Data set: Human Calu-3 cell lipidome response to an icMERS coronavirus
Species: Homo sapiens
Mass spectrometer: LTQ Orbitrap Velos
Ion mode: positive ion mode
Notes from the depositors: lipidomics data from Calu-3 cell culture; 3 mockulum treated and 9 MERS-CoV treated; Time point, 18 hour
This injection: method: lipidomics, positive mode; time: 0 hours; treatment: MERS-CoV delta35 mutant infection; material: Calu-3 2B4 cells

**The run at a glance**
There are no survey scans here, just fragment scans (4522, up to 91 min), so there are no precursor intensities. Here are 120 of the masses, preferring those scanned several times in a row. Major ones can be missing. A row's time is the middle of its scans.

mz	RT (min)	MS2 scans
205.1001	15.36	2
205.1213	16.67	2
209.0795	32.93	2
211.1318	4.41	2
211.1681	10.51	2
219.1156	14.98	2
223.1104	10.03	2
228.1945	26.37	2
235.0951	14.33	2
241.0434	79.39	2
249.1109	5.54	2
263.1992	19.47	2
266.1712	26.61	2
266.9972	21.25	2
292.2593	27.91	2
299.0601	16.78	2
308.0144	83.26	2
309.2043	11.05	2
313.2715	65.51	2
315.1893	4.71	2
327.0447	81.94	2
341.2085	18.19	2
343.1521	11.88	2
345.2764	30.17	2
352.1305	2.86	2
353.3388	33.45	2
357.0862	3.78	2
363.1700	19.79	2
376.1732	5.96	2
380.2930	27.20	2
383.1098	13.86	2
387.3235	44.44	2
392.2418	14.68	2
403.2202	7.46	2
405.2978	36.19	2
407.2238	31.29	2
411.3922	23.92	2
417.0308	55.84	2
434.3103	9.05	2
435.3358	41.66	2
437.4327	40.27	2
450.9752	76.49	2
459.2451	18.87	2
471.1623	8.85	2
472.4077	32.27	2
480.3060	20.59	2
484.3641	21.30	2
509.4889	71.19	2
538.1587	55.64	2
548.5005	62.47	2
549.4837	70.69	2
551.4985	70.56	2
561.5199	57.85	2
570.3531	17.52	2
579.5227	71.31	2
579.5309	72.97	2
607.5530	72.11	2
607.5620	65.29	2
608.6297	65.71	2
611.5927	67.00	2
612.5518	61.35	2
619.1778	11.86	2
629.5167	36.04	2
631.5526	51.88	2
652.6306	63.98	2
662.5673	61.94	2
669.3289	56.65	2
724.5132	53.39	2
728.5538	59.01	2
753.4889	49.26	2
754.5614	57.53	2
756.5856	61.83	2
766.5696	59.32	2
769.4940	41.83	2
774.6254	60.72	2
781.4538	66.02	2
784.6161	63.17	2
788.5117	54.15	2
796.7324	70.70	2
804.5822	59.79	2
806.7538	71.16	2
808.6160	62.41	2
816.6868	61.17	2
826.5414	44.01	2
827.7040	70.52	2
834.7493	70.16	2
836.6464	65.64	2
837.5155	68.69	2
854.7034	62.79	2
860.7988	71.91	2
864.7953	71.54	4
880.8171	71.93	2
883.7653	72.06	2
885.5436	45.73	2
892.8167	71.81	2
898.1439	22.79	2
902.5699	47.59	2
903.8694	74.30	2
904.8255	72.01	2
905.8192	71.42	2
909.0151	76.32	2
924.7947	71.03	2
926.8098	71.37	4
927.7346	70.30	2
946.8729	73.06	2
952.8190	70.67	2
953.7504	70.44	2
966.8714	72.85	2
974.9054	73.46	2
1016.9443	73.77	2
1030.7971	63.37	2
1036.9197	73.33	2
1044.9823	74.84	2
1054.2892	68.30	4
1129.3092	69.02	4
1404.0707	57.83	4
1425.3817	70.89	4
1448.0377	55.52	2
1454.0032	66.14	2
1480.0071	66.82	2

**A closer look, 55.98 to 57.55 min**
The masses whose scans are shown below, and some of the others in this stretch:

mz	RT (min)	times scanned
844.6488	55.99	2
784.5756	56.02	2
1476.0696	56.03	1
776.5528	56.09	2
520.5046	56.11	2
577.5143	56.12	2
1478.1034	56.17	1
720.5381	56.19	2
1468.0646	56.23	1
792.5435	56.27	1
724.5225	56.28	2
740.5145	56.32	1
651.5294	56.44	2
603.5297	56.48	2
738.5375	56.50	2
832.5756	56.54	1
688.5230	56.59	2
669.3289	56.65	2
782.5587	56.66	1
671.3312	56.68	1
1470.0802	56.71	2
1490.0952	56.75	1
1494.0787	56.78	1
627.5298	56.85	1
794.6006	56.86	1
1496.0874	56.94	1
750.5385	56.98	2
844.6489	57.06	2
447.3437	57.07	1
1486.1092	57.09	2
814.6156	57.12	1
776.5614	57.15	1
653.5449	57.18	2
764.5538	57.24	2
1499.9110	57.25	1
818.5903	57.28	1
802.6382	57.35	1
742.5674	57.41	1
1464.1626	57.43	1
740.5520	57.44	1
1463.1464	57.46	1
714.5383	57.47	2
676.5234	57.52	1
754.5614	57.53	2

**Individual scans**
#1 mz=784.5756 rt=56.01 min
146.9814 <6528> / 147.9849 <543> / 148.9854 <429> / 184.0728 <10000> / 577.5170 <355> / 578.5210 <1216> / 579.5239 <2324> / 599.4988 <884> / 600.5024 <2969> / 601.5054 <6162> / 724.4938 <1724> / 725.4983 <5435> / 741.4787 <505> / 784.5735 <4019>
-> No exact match. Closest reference: PC 34:1 ([M+Na]+ 782.5670), shifted by +2.0157 (+H2). Ion C42H84NNaO8P+, neutral C42H84NO8P. The scaffold is a hypothesis.
Assigned peaks:
784.5735 = C42H84NNaO8P+ precursor
146.9814 = C2H5NaO4P+

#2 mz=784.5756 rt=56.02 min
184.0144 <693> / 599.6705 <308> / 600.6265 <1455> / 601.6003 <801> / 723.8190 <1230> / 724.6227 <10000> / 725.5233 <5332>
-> Best ion formula, uncertain: C44H83NO8P+. This scan alone may not settle the call. Some main peaks are unassigned, so the spectrum may be mixed.

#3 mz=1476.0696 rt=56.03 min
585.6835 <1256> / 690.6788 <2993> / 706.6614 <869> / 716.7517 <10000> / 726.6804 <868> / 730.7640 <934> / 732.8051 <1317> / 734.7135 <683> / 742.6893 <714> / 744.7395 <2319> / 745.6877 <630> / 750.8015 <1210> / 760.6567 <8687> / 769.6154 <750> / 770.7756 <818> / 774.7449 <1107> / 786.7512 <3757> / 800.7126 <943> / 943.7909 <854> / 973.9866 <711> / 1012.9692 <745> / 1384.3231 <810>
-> Best ion formula, uncertain: C84H153N2O14P2+. Another ion of the same compound would help confirm this. Some main peaks are unassigned, so the spectrum may be mixed.

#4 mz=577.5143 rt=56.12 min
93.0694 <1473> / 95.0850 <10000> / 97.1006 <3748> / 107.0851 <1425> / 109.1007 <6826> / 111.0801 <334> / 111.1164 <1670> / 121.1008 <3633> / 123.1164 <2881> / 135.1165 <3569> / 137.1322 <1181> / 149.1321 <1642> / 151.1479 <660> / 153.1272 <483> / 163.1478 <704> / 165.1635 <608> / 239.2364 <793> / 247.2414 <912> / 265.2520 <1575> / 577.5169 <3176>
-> Composition C37H69O4+; not identified further. (p = 1.00). Class: Glycerolipids.
Assigned peaks:
577.5169 = C37H69O4+ precursor
265.2520 = C18H33O+
247.2414 = C18H31+
239.2364 = C16H31O+
165.1635 = C12H21+
163.1478 = C12H19+
153.1272 = C10H17O+
151.1479 = C11H19+
149.1321 = C11H17+
137.1322 = C10H17+
135.1165 = C10H15+
123.1164 = C9H15+
121.1008 = C9H13+
111.1164 = C8H15+
109.1007 = C8H13+
107.0851 = C8H11+
97.1006 = C7H13+
95.0850 = C7H11+
93.0694 = C7H9+

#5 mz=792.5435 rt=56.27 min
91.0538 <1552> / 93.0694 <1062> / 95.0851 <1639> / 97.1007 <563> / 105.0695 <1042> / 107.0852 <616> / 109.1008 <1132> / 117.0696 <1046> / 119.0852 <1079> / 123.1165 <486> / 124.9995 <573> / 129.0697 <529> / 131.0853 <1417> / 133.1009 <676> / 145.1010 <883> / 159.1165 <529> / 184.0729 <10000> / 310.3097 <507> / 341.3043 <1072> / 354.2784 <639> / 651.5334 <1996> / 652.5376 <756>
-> Fragments with one fitting formula: 159.1165 C12H15+, 145.1010 C11H13+, 133.1009 C10H13+, 131.0853 C10H11+, 129.0697 C10H9+, 119.0852 C9H11+, 117.0696 C9H9+, 109.1008 C8H13+, 107.0852 C8H11+, 105.0695 C8H9+, 97.1007 C7H13+, 95.0851 C7H11+, 93.0694 C7H9+, 91.0538 C7H7+.

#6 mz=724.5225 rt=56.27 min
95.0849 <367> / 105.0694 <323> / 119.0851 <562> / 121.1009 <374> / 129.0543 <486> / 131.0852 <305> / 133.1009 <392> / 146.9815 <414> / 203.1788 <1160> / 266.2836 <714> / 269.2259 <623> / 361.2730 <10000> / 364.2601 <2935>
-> Composition C41H75NO7P+; not identified further. (p = 1.00). Class: Glycerophospholipids.
Assigned peaks:
364.2601 = C18H39NO4P+
361.2730 = C23H37O3+
269.2259 = C20H29+
266.2836 = C18H36N+
203.1788 = C15H23+
129.0543 = C6H9O3+
119.0851 = C9H11+

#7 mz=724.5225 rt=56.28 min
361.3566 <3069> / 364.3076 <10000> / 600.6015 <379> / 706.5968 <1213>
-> Composition C41H75NO7P+; not identified further. (p = 0.98) Class: Glycerophospholipids. This scan alone may not settle the call.

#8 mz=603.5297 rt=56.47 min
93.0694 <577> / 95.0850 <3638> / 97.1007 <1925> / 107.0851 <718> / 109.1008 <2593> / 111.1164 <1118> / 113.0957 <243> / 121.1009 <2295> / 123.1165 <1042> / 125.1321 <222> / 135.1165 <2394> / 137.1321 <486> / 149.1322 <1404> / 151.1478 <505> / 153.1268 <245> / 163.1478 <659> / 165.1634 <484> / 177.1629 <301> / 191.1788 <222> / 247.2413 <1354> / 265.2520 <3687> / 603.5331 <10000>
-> Ion C39H71O4+, likely [M+H-H2O]+ of C39H72O5; structure open. (p = 0.96). Class: Glycerolipids.
Assigned peaks:
603.5331 = C39H71O4+ precursor
265.2520 = C18H33O+
247.2413 = C18H31+
191.1788 = C14H23+
177.1629 = C13H21+
165.1634 = C12H21+
163.1478 = C12H19+
153.1268 = C10H17O+
151.1478 = C11H19+
149.1322 = C11H17+
137.1321 = C10H17+
135.1165 = C10H15+
125.1321 = C9H17+
123.1165 = C9H15+
121.1009 = C9H13+
113.0957 = C7H13O+
111.1164 = C8H15+
109.1008 = C8H13+
107.0851 = C8H11+
97.1007 = C7H13+
95.0850 = C7H11+
93.0694 = C7H9+

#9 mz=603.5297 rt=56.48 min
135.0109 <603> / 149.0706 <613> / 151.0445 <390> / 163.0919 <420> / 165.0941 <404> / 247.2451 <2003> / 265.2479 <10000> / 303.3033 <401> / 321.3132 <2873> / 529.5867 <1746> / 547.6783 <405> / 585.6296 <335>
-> Best ion formula, uncertain: C39H71O4+.

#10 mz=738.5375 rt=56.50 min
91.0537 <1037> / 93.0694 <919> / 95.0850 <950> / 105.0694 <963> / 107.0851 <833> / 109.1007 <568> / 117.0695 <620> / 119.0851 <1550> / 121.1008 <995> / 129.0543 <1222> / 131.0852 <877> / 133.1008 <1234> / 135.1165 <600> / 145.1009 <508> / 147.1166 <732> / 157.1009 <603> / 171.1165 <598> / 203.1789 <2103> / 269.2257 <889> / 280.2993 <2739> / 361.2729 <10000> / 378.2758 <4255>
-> Composition C42H77NO7P+; not identified further. (p = 1.00). Class: Glycerophospholipids.
Assigned peaks:
378.2758 = C19H41NO4P+
361.2729 = C23H37O3+
280.2993 = C19H38N+
269.2257 = C20H29+
203.1789 = C15H23+
171.1165 = C13H15+
157.1009 = C12H13+
147.1166 = C11H15+
145.1009 = C11H13+
135.1165 = C10H15+
133.1008 = C10H13+
131.0852 = C10H11+
129.0543 = C6H9O3+
121.1008 = C9H13+
119.0851 = C9H11+
117.0695 = C9H9+
109.1007 = C8H13+
107.0851 = C8H11+
105.0694 = C8H9+
95.0850 = C7H11+
93.0694 = C7H9+
91.0537 = C7H7+

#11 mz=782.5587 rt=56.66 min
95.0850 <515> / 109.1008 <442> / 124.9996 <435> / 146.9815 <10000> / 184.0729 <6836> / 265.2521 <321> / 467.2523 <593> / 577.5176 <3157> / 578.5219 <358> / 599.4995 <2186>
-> Composition C42H82NNaO8P+; not identified further. (p = 0.97). Class: Glycerophospholipids.
Assigned peaks:
467.2523 = C23H41NaO6P+
146.9815 = C2H5NaO4P+
109.1008 = C8H13+
95.0850 = C7H11+

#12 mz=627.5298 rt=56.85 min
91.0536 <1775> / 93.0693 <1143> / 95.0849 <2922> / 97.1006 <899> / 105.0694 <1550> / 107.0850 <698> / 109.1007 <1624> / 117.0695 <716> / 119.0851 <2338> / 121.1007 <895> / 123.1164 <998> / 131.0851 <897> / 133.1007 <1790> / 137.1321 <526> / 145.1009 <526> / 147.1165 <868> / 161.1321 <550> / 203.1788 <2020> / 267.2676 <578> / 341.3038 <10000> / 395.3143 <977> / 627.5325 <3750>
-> Ion C41H71O4+, likely [M+H-H2O]+ of C41H72O5; structure open. (p = 0.95). Class: Glycerolipids.
Assigned peaks:
627.5325 = C41H71O4+ precursor
395.3143 = C24H43O4+
341.3038 = C21H41O3+
267.2676 = C18H35O+
203.1788 = C15H23+
161.1321 = C12H17+
147.1165 = C11H15+
145.1009 = C11H13+
137.1321 = C10H17+
133.1007 = C10H13+
131.0851 = C10H11+
123.1164 = C9H15+
121.1007 = C9H13+
119.0851 = C9H11+
117.0695 = C9H9+
109.1007 = C8H13+
107.0850 = C8H11+
105.0694 = C8H9+
97.1006 = C7H13+
95.0849 = C7H11+
93.0693 = C7H9+
91.0536 = C7H7+

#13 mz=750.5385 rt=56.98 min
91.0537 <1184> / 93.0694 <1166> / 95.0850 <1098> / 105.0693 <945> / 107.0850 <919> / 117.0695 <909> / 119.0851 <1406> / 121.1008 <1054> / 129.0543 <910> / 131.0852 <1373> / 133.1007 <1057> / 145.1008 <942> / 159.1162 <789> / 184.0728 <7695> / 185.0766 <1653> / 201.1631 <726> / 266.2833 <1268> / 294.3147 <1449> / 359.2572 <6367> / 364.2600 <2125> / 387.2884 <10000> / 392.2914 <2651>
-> Composition C43H77NO7P+; not identified further. (p = 1.00). Class: Glycerophospholipids.
Assigned peaks:
392.2914 = C20H43NO4P+
387.2884 = C25H39O3+
364.2600 = C18H39NO4P+
359.2572 = C23H35O3+
294.3147 = C20H40N+
266.2833 = C18H36N+
201.1631 = C15H21+
184.0728 = C5H15NO4P+
159.1162 = C12H15+
145.1008 = C11H13+
133.1007 = C10H13+
131.0852 = C10H11+
129.0543 = C6H9O3+
121.1008 = C9H13+
119.0851 = C9H11+
117.0695 = C9H9+
107.0850 = C8H11+
105.0693 = C8H9+
95.0850 = C7H11+
93.0694 = C7H9+
91.0537 = C7H7+

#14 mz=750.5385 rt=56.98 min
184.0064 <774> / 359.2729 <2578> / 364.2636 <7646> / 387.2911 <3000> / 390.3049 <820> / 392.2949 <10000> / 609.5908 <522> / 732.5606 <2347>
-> Best ion formula, uncertain: C43H77NO7P+. (p = 0.85).
Assigned peaks:
392.2949 = C27H38NO+
387.2911 = C28H37N+•
364.2636 = C25H34NO+
359.2729 = C27H35+

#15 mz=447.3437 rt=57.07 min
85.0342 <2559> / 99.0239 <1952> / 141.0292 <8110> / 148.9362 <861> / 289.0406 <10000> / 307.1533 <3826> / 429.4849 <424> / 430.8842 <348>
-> Best ion formula, uncertain: C28H47O4+. This scan alone may not settle the call. Some main peaks are unassigned, so the spectrum may be mixed.

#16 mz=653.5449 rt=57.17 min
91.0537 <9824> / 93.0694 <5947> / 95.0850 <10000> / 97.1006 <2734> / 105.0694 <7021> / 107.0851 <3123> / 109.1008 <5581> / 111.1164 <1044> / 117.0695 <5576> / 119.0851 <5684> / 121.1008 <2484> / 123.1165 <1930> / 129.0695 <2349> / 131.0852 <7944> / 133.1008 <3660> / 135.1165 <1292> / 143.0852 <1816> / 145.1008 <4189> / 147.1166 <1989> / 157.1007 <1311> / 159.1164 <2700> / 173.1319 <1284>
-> Composition C43H73O4+; not identified further. (p = 0.98).
Assigned peaks:
173.1319 = C13H17+
159.1164 = C12H15+
157.1007 = C12H13+
147.1166 = C11H15+
145.1008 = C11H13+
143.0852 = C11H11+
135.1165 = C10H15+
133.1008 = C10H13+
131.0852 = C10H11+
129.0695 = C10H9+
123.1165 = C9H15+
121.1008 = C9H13+
119.0851 = C9H11+
117.0695 = C9H9+
111.1164 = C8H15+
109.1008 = C8H13+
107.0851 = C8H11+
105.0694 = C8H9+
97.1006 = C7H13+
95.0850 = C7H11+
93.0694 = C7H9+
91.0537 = C7H7+

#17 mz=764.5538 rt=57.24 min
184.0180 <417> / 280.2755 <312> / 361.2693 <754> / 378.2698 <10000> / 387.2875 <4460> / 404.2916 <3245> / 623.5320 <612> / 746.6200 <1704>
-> Composition C44H79NO7P+; not identified further. This scan alone may not settle the call.

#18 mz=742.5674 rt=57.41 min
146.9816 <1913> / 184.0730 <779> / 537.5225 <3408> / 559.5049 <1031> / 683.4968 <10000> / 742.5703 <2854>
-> Best ion formula, uncertain: C40H82NNaO7P+. (p = 0.70). Class: Glycerophospholipids. This scan alone may not settle the call.
Assigned peaks:
742.5703 = C40H82NNaO7P+ precursor
683.4968 = C37H73NaO7P+ (loss of C3H9N)
537.5225 = C35H69O3+
146.9816 = C2H5NaO4P+

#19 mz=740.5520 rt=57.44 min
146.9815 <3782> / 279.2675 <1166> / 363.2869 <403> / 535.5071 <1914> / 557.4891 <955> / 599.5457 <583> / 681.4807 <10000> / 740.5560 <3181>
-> Ion C40H80NNaO7P+, likely [M+Na]+ of C40H80NO7P; structure open. (p = 0.86).
Assigned peaks:
740.5560 = C40H80NNaO7P+ precursor
681.4807 = C37H71NaO7P+ (loss of C3H9N)
535.5071 = C35H67O3+
279.2675 = C19H35O+
146.9815 = C2H5NaO4P+

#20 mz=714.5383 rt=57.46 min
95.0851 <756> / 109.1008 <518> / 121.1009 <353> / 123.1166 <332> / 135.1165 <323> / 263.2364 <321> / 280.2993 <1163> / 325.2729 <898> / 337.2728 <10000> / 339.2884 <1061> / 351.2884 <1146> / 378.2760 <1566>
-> Composition C40H77NO7P+; not identified further. (p = 0.99). Class: Glycerophospholipids.
Assigned peaks:
378.2760 = C19H41NO4P+
351.2884 = C22H39O3+
339.2884 = C21H39O3+
337.2728 = C21H37O3+
325.2729 = C20H37O3+
280.2993 = C19H38N+
109.1008 = C8H13+
95.0851 = C7H11+

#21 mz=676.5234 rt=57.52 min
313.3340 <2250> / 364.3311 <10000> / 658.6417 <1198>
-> Ion C37H75NO7P+, likely [M+H]+ of C37H74NO7P; structure open. This scan alone may not settle the call. (p = 0.90)

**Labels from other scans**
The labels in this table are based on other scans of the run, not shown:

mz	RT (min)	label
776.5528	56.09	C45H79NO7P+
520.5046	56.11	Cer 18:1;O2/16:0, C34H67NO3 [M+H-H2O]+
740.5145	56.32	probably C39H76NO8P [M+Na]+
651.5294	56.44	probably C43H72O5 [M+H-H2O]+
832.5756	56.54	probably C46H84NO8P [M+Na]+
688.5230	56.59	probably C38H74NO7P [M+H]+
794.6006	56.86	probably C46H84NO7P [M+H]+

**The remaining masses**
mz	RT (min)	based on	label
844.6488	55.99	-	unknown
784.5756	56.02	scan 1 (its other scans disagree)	probably C42H84NO8P [M+Na]+
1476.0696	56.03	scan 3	tentatively C84H153N2O14P2+ (the spectrum may be mixed)
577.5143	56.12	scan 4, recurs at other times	C37H69O4+ (perhaps background, or a peak's tail)
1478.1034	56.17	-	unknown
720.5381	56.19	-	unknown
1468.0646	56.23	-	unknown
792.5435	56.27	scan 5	unknown
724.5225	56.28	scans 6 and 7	C41H75NO7P+
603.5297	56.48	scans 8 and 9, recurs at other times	probably C39H72O5 [M+H-H2O]+ (perhaps background, or a peak's tail)
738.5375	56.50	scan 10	C42H77NO7P+
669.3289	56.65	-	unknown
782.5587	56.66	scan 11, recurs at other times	C42H82NNaO8P+ (perhaps background, or a peak's tail)
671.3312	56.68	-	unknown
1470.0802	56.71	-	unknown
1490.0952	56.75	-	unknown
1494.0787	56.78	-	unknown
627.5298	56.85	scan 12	probably C41H72O5 [M+H-H2O]+
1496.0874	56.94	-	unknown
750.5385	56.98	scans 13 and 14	C43H77NO7P+
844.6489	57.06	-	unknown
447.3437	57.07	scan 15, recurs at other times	tentatively C28H47O4+ (the spectrum may be mixed) (perhaps background, or a peak's tail)
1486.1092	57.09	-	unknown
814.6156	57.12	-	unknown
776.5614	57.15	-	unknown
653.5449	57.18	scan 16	C43H73O4+
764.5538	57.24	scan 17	probably C44H79NO7P+
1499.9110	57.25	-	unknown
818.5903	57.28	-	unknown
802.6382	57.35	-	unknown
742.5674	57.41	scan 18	tentatively C40H82NNaO7P+
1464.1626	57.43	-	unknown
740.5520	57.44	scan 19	probably C40H80NO7P [M+Na]+
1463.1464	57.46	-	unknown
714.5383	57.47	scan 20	C40H77NO7P+
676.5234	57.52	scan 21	probably C37H74NO7P [M+H]+
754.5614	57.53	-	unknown